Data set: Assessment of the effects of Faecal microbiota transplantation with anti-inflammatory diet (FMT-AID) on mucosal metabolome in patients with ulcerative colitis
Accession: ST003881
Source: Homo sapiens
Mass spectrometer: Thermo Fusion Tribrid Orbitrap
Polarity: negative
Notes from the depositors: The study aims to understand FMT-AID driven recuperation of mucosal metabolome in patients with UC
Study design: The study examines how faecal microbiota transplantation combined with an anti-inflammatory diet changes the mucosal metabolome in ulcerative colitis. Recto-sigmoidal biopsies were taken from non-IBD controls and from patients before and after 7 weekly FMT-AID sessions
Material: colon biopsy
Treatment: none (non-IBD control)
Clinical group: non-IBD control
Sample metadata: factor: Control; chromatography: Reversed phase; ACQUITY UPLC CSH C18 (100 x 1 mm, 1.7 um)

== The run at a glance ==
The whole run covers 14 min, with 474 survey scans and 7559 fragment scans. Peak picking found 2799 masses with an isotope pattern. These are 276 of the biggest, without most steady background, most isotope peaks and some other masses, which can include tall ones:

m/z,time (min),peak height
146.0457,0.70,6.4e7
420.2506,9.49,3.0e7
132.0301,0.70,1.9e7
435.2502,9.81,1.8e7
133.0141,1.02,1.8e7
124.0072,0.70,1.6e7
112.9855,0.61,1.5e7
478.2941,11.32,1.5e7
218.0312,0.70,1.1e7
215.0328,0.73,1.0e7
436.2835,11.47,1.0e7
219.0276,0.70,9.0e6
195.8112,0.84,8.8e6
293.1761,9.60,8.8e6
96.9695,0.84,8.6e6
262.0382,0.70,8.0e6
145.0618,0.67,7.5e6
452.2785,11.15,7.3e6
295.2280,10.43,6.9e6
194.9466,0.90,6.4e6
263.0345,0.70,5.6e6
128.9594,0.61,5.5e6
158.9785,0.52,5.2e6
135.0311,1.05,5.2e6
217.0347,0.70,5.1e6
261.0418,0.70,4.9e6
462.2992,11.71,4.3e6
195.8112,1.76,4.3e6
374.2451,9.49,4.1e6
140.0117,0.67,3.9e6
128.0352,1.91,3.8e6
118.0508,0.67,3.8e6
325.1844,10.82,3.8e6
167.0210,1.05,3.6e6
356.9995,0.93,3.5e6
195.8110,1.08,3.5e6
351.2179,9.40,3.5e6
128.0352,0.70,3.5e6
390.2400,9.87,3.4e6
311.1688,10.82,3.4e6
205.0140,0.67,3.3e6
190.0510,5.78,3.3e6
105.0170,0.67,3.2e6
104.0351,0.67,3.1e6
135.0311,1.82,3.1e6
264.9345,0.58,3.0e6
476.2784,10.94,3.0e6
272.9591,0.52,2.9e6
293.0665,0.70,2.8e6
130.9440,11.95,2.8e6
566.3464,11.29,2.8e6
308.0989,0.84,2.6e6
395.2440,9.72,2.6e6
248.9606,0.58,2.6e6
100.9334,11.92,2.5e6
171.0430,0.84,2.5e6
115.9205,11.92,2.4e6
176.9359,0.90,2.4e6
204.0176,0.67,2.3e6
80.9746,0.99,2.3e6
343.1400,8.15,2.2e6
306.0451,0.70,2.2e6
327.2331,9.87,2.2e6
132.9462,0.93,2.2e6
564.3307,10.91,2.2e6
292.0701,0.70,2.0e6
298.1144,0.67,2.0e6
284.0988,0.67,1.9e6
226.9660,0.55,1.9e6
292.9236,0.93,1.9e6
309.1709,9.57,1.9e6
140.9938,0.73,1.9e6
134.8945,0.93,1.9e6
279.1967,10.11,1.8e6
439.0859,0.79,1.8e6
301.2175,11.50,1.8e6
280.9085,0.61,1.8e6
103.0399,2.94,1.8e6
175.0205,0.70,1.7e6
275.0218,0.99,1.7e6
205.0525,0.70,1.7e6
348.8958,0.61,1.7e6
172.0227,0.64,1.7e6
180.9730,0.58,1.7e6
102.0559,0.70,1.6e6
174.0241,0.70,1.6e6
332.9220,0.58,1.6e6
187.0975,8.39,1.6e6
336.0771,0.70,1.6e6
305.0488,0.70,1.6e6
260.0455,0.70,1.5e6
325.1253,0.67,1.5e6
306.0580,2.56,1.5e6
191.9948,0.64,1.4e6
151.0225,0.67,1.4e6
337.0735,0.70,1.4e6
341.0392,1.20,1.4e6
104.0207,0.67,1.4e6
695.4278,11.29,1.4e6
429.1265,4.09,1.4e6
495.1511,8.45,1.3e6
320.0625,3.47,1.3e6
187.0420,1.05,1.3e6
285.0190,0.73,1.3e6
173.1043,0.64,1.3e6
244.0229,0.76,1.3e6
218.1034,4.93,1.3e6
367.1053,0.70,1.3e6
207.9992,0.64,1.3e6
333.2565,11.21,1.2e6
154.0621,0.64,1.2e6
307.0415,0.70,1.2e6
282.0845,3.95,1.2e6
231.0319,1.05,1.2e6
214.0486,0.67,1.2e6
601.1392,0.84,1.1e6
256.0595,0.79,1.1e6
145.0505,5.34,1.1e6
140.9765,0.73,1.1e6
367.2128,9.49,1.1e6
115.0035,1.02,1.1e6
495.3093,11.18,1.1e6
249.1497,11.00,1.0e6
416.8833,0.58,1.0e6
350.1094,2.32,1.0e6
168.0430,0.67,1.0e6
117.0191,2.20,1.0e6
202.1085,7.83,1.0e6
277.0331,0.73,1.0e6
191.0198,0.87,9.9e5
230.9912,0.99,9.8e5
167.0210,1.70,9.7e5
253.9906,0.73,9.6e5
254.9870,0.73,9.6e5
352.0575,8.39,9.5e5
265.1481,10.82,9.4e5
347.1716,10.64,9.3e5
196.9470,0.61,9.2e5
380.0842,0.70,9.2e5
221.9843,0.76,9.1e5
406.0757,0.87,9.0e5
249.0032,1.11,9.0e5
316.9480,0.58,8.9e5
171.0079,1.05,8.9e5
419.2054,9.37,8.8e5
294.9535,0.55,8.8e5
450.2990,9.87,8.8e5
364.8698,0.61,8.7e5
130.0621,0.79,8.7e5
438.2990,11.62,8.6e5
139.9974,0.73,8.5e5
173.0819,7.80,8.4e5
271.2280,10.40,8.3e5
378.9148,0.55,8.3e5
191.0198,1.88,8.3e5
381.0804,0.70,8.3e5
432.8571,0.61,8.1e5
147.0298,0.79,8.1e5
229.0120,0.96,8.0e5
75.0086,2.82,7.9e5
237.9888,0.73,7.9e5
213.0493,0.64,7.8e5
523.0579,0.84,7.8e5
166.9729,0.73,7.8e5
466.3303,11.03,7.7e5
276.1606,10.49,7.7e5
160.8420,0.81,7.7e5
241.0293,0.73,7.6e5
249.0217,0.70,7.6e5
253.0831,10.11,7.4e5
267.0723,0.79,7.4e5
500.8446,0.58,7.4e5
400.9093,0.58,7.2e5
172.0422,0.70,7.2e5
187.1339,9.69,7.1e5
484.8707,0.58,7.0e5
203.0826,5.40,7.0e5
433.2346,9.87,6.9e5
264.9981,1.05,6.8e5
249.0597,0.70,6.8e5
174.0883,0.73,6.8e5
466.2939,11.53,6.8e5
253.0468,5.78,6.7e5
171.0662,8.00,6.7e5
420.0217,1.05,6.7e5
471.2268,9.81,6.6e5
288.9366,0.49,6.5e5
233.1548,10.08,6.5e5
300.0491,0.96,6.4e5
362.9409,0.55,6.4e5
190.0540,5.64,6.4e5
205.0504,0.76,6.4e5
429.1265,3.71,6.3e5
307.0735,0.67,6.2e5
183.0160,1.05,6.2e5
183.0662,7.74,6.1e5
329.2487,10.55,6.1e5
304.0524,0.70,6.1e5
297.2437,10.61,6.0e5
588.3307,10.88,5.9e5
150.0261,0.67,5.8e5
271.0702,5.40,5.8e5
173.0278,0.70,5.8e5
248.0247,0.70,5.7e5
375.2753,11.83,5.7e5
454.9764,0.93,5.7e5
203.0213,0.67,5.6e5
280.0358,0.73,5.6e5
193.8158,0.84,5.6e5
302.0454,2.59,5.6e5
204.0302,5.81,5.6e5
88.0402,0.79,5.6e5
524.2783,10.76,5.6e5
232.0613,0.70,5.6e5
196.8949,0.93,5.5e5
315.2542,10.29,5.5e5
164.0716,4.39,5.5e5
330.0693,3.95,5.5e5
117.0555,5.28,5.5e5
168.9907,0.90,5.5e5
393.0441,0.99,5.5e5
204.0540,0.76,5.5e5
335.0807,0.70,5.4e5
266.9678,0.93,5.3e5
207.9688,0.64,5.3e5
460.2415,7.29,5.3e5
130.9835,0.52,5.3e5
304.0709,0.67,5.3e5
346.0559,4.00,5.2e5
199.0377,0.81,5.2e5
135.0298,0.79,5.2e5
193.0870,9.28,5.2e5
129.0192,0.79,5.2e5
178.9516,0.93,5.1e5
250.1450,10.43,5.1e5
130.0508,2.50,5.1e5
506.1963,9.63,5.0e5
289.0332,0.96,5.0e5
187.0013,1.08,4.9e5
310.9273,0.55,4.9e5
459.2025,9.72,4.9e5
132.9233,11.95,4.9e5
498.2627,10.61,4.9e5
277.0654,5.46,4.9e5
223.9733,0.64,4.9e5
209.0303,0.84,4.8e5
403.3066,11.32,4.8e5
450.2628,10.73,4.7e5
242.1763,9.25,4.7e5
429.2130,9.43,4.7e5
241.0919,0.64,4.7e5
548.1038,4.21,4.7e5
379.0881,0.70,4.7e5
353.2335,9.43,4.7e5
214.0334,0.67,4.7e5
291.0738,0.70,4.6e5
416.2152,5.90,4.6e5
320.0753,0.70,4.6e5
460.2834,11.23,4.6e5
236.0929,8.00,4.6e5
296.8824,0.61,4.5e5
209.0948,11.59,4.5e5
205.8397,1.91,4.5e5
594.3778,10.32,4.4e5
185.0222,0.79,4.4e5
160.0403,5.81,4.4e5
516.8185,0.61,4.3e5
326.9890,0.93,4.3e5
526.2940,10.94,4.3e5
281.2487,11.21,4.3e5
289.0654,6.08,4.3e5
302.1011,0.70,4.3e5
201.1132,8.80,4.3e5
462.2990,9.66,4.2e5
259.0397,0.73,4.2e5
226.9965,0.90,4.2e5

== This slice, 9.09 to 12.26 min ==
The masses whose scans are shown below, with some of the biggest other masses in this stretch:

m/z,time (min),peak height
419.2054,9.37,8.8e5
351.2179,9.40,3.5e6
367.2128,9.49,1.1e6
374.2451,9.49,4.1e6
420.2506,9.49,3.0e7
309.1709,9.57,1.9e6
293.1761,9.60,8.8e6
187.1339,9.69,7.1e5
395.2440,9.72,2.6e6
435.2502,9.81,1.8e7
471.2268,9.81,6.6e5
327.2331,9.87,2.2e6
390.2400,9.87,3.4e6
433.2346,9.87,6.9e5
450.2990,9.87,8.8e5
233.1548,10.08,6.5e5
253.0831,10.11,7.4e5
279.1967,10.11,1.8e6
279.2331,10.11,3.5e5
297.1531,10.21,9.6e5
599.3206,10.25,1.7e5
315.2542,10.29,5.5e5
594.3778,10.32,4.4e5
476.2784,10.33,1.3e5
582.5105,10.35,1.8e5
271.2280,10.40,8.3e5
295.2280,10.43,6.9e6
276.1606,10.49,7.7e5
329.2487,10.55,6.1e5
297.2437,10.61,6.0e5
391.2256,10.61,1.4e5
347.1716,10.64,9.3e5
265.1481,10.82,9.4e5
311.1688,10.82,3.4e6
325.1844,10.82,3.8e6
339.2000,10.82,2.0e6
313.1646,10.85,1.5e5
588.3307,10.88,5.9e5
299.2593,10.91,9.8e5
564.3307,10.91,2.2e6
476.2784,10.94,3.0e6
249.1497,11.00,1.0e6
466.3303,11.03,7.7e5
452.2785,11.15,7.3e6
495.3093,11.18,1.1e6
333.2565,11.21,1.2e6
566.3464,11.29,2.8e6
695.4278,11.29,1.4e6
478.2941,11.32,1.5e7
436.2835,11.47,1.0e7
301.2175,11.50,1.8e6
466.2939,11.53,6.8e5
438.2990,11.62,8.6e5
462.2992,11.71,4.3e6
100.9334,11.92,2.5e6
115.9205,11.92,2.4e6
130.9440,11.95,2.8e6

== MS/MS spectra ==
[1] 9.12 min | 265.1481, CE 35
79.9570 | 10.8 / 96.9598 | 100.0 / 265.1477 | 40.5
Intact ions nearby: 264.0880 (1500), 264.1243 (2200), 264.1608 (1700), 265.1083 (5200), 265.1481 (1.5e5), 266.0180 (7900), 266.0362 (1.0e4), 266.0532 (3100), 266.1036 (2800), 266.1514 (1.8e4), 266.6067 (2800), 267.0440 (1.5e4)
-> C12H25O4S-; most likely C12H26O4S as [M-H]-. No structure assigned.
Fragment ions: 265.1477 C12H25O4S- precursor; 96.9598 HO4S-

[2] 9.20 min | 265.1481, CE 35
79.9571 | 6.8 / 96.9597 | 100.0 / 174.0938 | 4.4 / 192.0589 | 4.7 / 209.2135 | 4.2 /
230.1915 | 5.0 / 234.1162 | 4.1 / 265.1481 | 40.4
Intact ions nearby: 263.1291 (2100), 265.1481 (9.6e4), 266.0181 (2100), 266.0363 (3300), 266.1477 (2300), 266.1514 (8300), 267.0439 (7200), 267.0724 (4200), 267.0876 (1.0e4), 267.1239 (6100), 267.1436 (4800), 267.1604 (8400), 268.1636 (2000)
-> C12H25O4S-; most likely C12H26O4S as [M-H]-. No structure assigned.
Fragment ions: 265.1481 C12H25O4S- precursor; 96.9597 HO4S-

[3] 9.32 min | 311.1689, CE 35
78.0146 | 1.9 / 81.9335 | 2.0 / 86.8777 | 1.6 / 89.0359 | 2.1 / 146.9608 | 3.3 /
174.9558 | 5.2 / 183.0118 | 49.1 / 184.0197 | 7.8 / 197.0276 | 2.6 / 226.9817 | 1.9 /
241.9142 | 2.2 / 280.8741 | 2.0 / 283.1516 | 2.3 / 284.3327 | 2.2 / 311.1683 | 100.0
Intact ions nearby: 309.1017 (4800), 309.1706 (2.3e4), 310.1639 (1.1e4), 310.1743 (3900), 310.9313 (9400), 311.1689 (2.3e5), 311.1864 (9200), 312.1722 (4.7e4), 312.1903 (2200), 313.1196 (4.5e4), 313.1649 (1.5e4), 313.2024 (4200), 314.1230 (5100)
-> C17H27O3S-; most likely C17H28O3S as [M-H]-. No structure assigned.
Fragment ions: 311.1683 C17H27O3S- precursor; 197.0276 C9H9O3S-; 184.0197 C8H8O3S-•; 183.0118 C8H7O3S-
Structure candidates for C17H28O3S [M-H]-, most likely first: 0.12 4-undecan-3-ylbenzenesulfonic acid, CCCCCCCCC(CC)c1ccc(S(=O)(=O)O)cc1; 0.11 4-undecan-6-ylbenzenesulfonic acid, CCCCCC(CCCCC)c1ccc(S(=O)(=O)O)cc1; 0.06 4-undecan-2-ylbenzenesulfonic acid, CCCCCCCCCC(C)c1ccc(S(=O)(=O)O)cc1; 0.05 C11-LAS, CCCCCCC(CCCC)c1ccc(S(=O)(=O)O)cc1; 0.66 none of these

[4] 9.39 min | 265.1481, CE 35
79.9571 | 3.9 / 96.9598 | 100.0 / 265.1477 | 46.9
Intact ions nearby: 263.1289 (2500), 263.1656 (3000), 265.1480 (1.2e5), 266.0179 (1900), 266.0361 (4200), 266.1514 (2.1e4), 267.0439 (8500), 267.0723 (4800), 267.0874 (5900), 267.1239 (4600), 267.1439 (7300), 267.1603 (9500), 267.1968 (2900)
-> C12H25O4S-; most likely C12H26O4S as [M-H]-. No structure assigned.
Fragment ions: 265.1477 C12H25O4S- precursor; 96.9598 HO4S-
Structure candidates for C12H26O4S [M-H]-, most likely first: 0.27 Dodecyl sulfate, CCCCCCCCCCCCOS(=O)(=O)O; 0.06 dodecan-5-yl hydrogen sulfate, CCCCCCCC(CCCC)OS(=O)(=O)O; 0.06 dodecan-6-yl hydrogen sulfate, CCCCCCC(CCCCC)OS(=O)(=O)O; 0.05 2-methylundecyl hydrogen sulfate, CCCCCCCCCC(C)COS(=O)(=O)O; 0.05 7-methylundecyl hydrogen sulfate, CCCCC(C)CCCCCCOS(=O)(=O)O; 0.51 none of these

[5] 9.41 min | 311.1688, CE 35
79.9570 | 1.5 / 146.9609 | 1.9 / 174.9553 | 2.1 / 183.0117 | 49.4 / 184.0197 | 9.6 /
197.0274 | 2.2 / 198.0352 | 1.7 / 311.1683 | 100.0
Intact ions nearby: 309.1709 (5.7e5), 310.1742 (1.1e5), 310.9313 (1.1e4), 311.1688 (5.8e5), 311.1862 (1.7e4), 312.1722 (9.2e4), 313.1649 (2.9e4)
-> C17H27O3S-; most likely C17H28O3S as [M-H]-. No structure assigned. Class: Benzene and substituted derivatives.
Fragment ions: 311.1683 C17H27O3S- precursor; 197.0274 C9H9O3S-; 184.0197 C8H8O3S-•; 183.0117 C8H7O3S-
Structure candidates for C17H28O3S [M-H]-, most likely first: 0.13 4-undecan-3-ylbenzenesulfonic acid, CCCCCCCCC(CC)c1ccc(S(=O)(=O)O)cc1; 0.11 4-undecan-6-ylbenzenesulfonic acid, CCCCCC(CCCCC)c1ccc(S(=O)(=O)O)cc1; 0.07 C11-LAS, CCCCCCC(CCCC)c1ccc(S(=O)(=O)O)cc1; 0.07 4-undecan-2-ylbenzenesulfonic acid, CCCCCCCCCC(C)c1ccc(S(=O)(=O)O)cc1; 0.62 none of these

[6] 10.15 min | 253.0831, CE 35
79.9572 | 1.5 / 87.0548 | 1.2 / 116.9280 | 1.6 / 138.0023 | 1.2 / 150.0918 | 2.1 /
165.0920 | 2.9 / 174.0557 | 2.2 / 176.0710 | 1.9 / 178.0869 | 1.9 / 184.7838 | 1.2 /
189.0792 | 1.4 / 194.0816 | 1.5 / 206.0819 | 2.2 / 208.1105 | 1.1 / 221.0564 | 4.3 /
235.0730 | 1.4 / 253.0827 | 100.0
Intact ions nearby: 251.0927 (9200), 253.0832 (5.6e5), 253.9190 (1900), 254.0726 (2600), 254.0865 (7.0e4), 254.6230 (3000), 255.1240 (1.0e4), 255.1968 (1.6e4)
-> Tentative composition C11H13N2O5-.
Fragment ions: 253.0827 C11H13N2O5- precursor; 221.0564 C10H9N2O4-; 194.0816 C10H12NO3-; 178.0869 C10H12NO2-; 176.0710 C10H10NO2-; 174.0557 C10H8NO2-; 165.0920 C10H13O2-; 150.0918 C9H12NO-

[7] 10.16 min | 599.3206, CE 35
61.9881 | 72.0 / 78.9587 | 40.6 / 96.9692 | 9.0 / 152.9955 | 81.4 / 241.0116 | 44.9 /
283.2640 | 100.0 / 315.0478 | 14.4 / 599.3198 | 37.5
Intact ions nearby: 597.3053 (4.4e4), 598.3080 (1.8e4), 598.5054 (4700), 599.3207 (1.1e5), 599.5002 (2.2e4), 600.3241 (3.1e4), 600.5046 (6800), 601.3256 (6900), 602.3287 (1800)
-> [M-H]- of LPI 18:0, C27H53O12P (rule-based lipid annotation). The spectrum gives chain length, not branching or attachment site.
Fragment ions: 599.3198 C27H52O12P- precursor; 315.0478 C9H16O10P-; 283.2640 C18H35O2-; 241.0116 C6H10O8P-; 152.9955 C3H6O5P-; 96.9692 H2O4P-; 78.9587 O3P-

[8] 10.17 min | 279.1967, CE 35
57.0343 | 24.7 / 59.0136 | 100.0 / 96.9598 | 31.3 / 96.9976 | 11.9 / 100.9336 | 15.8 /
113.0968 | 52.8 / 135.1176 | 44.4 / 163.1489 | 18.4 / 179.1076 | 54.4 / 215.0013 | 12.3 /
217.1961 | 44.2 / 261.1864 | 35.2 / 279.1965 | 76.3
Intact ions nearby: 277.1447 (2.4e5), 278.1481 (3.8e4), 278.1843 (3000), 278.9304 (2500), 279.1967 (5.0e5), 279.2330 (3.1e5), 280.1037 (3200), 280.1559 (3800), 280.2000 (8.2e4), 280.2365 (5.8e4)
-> [M-H]- of C17H28O3. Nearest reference: FA 17:3;O; the fit is partial.
Fragment ions: 279.1965 C17H27O3- precursor; 217.1961 C16H25-; 179.1076 C11H15O2-; 163.1489 C12H19-; 135.1176 C10H15-; 113.0968 C7H13O-; 59.0136 C2H3O2-

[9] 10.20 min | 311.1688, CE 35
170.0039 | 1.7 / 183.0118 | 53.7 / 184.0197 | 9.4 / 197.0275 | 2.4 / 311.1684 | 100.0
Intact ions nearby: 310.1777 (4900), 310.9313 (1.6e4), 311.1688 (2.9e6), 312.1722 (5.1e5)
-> Ion formula C17H27O3S-; adduct and structure open. Class: Benzene and substituted derivatives.
Fragment ions: 311.1684 C17H27O3S- precursor; 197.0275 C9H9O3S-; 184.0197 C8H8O3S-•; 183.0118 C8H7O3S-

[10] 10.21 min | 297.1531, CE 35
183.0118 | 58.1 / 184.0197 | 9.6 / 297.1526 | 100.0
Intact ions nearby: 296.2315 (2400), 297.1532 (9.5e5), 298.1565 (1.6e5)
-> C16H25O3S-; most likely C16H26O3S as [M-H]-. No structure assigned. Class: Benzene and substituted derivatives.
Fragment ions: 297.1526 C16H25O3S- precursor; 184.0197 C8H8O3S-•; 183.0118 C8H7O3S-
Structure candidates for C16H26O3S [M-H]-, most likely first: 0.19 4-decan-3-ylbenzenesulfonic acid, CCCCCCCC(CC)c1ccc(S(=O)(=O)O)cc1; 0.07 4-decan-2-ylbenzenesulfonic acid, CCCCCCCCC(C)c1ccc(S(=O)(=O)O)cc1; 0.05 4-decylbenzenesulfonic acid, CCCCCCCCCCc1ccc(S(=O)(=O)O)cc1; 0.04 4-decan-5-ylbenzenesulfonic acid, CCCCCC(CCCC)c1ccc(S(=O)(=O)O)cc1; 0.04 C10-LAS, CCCCCCC(CCC)c1ccc(S(=O)(=O)O)cc1; 0.61 none of these

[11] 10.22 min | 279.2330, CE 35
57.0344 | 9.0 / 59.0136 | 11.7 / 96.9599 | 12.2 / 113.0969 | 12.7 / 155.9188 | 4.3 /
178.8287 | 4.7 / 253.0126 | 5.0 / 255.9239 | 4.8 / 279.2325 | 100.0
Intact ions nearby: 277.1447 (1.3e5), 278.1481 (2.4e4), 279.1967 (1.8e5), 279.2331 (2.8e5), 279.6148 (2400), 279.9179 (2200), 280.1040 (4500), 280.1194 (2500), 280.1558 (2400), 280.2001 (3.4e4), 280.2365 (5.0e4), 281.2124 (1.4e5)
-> Ion formula C18H31O2-; adduct and structure open. Possibly formed in the source.
Fragment ions: 279.2325 C18H31O2- precursor; 113.0969 C7H13O-; 59.0136 C2H3O2-; 57.0344 C3H5O-

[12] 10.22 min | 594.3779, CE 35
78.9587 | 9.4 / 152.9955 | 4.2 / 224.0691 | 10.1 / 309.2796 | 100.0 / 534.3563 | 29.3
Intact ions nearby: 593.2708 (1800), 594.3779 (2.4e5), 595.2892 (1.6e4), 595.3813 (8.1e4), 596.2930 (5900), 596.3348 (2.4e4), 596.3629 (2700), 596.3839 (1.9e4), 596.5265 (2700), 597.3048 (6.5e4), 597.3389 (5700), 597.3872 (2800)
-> [M+HCOO]- of LPC 20:1, C28H56NO7P (rule-based lipid annotation). Double-bond position and branching are not determined.
Fragment ions: 534.3563 C27H53NO7P-; 309.2796 C20H37O2-; 224.0691 C7H15NO5P-; 152.9955 C3H6O5P-; 78.9587 O3P-

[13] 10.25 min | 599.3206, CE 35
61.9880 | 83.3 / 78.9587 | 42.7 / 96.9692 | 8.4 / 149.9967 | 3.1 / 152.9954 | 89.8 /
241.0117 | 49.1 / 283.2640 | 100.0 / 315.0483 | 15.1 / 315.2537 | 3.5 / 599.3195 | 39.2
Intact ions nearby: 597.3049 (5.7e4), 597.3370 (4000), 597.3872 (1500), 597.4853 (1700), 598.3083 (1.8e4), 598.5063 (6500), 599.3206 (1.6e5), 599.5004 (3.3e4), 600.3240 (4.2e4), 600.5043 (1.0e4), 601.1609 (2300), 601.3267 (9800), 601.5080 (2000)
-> lysophosphatidylinositol; LPI 18:0; C27H53O12P; [M-H]-. Branching and the place of the chain on the backbone are not determined.
Fragment ions: 599.3195 C27H52O12P- precursor; 315.0483 C9H16O10P-; 283.2640 C18H35O2-; 241.0117 C6H10O8P-; 152.9954 C3H6O5P-; 96.9692 H2O4P-; 78.9587 O3P-

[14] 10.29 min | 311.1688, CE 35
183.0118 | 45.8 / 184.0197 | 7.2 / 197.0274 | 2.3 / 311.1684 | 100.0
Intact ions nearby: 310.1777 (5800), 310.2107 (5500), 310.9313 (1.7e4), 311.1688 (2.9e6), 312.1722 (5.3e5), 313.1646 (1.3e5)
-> C17H27O3S-; most likely C17H28O3S as [M-H]-. No structure assigned. Class: Benzene and substituted derivatives.
Fragment ions: 311.1684 C17H27O3S- precursor; 197.0274 C9H9O3S-; 184.0197 C8H8O3S-•; 183.0118 C8H7O3S-
Structure candidates for C17H28O3S [M-H]-, most likely first: 0.13 4-undecan-3-ylbenzenesulfonic acid, CCCCCCCCC(CC)c1ccc(S(=O)(=O)O)cc1; 0.11 4-undecan-6-ylbenzenesulfonic acid, CCCCCC(CCCCC)c1ccc(S(=O)(=O)O)cc1; 0.07 C11-LAS, CCCCCCC(CCCC)c1ccc(S(=O)(=O)O)cc1; 0.07 4-undecan-2-ylbenzenesulfonic acid, CCCCCCCCCC(C)c1ccc(S(=O)(=O)O)cc1; 0.62 none of these

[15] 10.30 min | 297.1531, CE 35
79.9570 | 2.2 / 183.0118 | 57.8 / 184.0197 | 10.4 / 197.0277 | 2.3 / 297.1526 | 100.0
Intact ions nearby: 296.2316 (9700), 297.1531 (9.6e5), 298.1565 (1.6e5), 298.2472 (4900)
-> C16H25O3S-; most likely C16H26O3S as [M-H]-. No structure assigned. Class: Benzene and substituted derivatives.
Fragment ions: 297.1526 C16H25O3S- precursor; 184.0197 C8H8O3S-•; 183.0118 C8H7O3S-
Structure candidates for C16H26O3S [M-H]-, most likely first: 0.19 4-decan-3-ylbenzenesulfonic acid, CCCCCCCC(CC)c1ccc(S(=O)(=O)O)cc1; 0.07 4-decan-2-ylbenzenesulfonic acid, CCCCCCCCC(C)c1ccc(S(=O)(=O)O)cc1; 0.05 4-decylbenzenesulfonic acid, CCCCCCCCCCc1ccc(S(=O)(=O)O)cc1; 0.04 4-decan-5-ylbenzenesulfonic acid, CCCCCC(CCCC)c1ccc(S(=O)(=O)O)cc1; 0.04 C10-LAS, CCCCCCC(CCC)c1ccc(S(=O)(=O)O)cc1; 0.61 none of these

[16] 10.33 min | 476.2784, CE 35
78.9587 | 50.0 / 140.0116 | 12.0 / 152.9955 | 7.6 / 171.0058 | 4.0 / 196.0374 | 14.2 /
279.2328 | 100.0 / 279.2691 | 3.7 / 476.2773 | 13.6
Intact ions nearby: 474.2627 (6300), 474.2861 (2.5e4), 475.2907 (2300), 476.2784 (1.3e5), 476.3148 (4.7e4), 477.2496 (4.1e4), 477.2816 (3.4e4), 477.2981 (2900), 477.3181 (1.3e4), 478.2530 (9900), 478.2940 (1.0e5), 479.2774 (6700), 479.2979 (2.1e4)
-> Lipid: LPE 18:2 (C23H44NO7P, [M-H]-). The chain is known only by its carbons and double bonds.
Fragment ions: 476.2773 C23H43NO7P- precursor; 279.2328 C18H31O2-; 196.0374 C5H11NO5P-; 171.0058 C3H8O6P-; 152.9955 C3H6O5P-; 140.0116 C2H7NO4P-; 78.9587 O3P-

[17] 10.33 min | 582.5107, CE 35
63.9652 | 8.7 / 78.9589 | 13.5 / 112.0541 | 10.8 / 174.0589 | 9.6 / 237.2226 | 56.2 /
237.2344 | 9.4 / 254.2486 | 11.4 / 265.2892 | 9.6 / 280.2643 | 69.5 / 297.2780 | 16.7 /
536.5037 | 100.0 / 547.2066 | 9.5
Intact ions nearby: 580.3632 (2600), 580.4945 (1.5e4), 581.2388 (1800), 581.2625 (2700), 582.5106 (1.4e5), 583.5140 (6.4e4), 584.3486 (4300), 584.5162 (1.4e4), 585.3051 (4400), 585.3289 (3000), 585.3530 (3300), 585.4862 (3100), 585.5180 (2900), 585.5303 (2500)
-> Ion formula C35H68NO5-; adduct and structure open.
Fragment ions: 536.5037 C34H66NO3-; 280.2643 C18H34NO-; 265.2892 C19H37-; 254.2486 C16H32NO-; 237.2226 C16H29O-

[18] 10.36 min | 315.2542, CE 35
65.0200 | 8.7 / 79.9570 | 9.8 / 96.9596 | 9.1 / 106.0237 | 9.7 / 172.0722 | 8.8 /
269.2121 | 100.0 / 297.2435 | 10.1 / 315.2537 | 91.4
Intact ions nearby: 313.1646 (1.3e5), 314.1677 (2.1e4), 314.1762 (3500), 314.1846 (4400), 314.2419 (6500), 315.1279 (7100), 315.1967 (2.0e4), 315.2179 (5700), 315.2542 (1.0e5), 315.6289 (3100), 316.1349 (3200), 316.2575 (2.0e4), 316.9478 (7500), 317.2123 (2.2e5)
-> Ion formula C18H35O4-; adduct and structure open. Possibly formed in the source.
Fragment ions: 315.2537 C18H35O4- precursor; 297.2435 C18H33O3-; 269.2121 C16H29O3-

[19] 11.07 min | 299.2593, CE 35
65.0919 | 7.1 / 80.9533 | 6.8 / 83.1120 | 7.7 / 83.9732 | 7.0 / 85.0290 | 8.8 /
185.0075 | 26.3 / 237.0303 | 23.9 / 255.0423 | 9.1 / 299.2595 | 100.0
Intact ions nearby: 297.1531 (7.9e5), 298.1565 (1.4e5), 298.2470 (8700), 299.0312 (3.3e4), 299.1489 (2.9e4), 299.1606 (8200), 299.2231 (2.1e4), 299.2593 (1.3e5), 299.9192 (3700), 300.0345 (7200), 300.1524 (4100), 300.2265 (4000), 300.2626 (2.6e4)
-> Tentative composition C18H35O3-.

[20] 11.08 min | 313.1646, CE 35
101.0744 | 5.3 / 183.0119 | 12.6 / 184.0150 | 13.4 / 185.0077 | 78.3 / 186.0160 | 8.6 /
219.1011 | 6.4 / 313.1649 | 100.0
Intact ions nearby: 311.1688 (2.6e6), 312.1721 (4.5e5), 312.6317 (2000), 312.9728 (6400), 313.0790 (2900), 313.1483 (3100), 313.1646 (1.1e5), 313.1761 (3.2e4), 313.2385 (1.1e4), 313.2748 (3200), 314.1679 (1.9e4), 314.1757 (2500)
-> Tentative composition C17H27O3S-. The selected precursor is its M+2 isotope peak.

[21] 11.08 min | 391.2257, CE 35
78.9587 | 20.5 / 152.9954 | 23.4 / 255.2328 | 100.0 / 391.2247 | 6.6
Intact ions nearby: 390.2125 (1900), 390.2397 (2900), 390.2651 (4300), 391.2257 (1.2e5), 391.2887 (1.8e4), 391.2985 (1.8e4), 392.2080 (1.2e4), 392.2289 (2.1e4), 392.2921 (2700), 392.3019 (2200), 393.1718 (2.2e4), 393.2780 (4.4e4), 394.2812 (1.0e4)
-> Tentatively CPA(16:0/0:0), CCCCCCCCCCCCCCCC(=O)OCC1COP(=O)(O)O1 or a related isomer (C19H37O6P, [M-H]-).
Fragment ions: 391.2247 C19H36O6P- precursor; 255.2328 C16H31O2-; 152.9954 C3H6O5P-; 78.9587 O3P-

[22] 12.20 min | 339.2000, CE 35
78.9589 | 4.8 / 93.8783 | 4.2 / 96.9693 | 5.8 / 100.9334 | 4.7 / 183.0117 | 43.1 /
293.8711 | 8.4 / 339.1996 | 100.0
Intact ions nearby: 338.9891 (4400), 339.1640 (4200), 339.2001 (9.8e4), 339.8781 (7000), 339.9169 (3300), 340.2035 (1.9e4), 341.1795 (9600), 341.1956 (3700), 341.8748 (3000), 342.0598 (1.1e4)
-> C19H31O3S-; most likely C19H32O3S as [M-H]-. No structure assigned. Class: Benzene and substituted derivatives.
Fragment ions: 339.1996 C19H31O3S- precursor; 183.0117 C8H7O3S-
Structure candidates for C19H32O3S [M-H]-, most likely first: 0.08 4-tridecan-3-ylbenzenesulfonic acid, CCCCCCCCCCC(CC)c1ccc(S(=O)(=O)O)cc1; 0.05 4-tridecan-7-ylbenzenesulfonic acid, CCCCCCC(CCCCCC)c1ccc(S(=O)(=O)O)cc1; 0.05 4-tridecan-4-ylbenzenesulfonic acid, CCCCCCCCCC(CCC)c1ccc(S(=O)(=O)O)cc1; 0.03 4-tridecylbenzenesulfonic acid, CCCCCCCCCCCCCc1ccc(S(=O)(=O)O)cc1; 0.79 none of these

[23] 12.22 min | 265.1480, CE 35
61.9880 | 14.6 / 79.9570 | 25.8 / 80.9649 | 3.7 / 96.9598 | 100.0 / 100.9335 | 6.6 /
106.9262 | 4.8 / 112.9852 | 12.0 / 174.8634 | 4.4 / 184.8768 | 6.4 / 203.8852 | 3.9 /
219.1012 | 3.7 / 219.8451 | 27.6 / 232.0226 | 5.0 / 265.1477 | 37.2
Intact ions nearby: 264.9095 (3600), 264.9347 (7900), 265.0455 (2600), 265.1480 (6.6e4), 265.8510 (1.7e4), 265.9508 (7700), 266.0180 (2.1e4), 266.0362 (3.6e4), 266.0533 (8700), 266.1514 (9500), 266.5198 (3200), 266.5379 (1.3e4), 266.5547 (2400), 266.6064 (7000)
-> Ion formula C12H25O4S-; adduct and structure open.
Fragment ions: 265.1477 C12H25O4S- precursor; 96.9598 HO4S-

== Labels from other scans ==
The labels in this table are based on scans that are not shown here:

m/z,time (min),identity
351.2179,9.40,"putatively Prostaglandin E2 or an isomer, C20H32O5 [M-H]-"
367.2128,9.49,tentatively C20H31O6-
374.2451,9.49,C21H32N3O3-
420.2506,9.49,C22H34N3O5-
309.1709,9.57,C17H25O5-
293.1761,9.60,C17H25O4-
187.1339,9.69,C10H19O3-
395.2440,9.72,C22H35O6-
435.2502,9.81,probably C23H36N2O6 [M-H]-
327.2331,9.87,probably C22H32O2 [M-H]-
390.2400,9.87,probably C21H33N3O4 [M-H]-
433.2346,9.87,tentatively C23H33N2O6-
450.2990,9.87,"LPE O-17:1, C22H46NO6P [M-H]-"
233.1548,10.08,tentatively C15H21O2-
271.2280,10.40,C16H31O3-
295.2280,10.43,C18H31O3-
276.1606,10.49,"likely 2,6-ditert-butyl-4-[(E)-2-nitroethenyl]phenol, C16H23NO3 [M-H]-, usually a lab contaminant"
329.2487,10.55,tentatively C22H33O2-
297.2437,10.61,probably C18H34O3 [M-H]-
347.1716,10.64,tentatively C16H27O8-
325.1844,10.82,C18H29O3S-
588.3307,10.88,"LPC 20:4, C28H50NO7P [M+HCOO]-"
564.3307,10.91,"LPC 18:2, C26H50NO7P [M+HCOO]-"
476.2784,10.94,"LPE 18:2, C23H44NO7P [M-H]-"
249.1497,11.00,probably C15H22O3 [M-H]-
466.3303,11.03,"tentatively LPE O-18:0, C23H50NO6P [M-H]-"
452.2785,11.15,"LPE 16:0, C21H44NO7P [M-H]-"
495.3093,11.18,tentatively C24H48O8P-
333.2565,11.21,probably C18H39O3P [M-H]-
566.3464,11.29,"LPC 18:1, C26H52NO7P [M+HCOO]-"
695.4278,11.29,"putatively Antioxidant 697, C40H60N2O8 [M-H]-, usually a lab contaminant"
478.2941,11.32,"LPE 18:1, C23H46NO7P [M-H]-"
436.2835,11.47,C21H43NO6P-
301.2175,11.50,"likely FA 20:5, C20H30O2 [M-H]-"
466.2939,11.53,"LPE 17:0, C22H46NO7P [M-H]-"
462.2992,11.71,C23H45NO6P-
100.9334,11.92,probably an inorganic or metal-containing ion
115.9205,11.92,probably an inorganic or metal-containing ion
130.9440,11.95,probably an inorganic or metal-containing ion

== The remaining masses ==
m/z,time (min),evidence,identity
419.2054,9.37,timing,probably [M-H+HCOONa]- of the molecule that gives 351.2179 (putatively Prostaglandin E2 or an isomer)
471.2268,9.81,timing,probably [M+Cl]- of the molecule that gives 435.2502 (C23H36N2O6)
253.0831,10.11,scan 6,tentatively C11H13N2O5-
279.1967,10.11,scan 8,"tentatively FA 17:3;O or an isomer, C17H28O3 [M-H]-"
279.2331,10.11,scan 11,C18H31O2-
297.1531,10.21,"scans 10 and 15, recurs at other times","probably C16H26O3S [M-H]- (perhaps background, or a peak's tail)"
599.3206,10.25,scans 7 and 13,"LPI 18:0, C27H53O12P [M-H]-"
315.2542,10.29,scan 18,C18H35O4-
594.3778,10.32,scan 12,"LPC 20:1, C28H56NO7P [M+HCOO]-"
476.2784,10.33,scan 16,"LPE 18:2, C23H44NO7P [M-H]-"
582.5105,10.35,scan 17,C35H68NO5-
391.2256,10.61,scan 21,"tentatively CPA(16:0/0:0) or an isomer, C19H37O6P [M-H]-"
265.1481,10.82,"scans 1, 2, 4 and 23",probably C12H26O4S [M-H]-
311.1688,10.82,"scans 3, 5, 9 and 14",probably C17H28O3S [M-H]-
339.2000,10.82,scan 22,probably C19H32O3S [M-H]-
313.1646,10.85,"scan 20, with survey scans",probably an isotope peak of 311.1688
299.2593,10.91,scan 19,tentatively C18H35O3-
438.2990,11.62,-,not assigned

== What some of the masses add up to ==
- At 9.40 min, 2 masses probably come from one molecule, putatively Prostaglandin E2 or an isomer (C20H32O5): 351.2179 [M-H]- and 419.2054 [M-H+HCOONa]-.
- At 9.81 min, 2 masses probably come from one molecule, C23H36N2O6: 435.2502 [M-H]- and 471.2268 [M+Cl]-.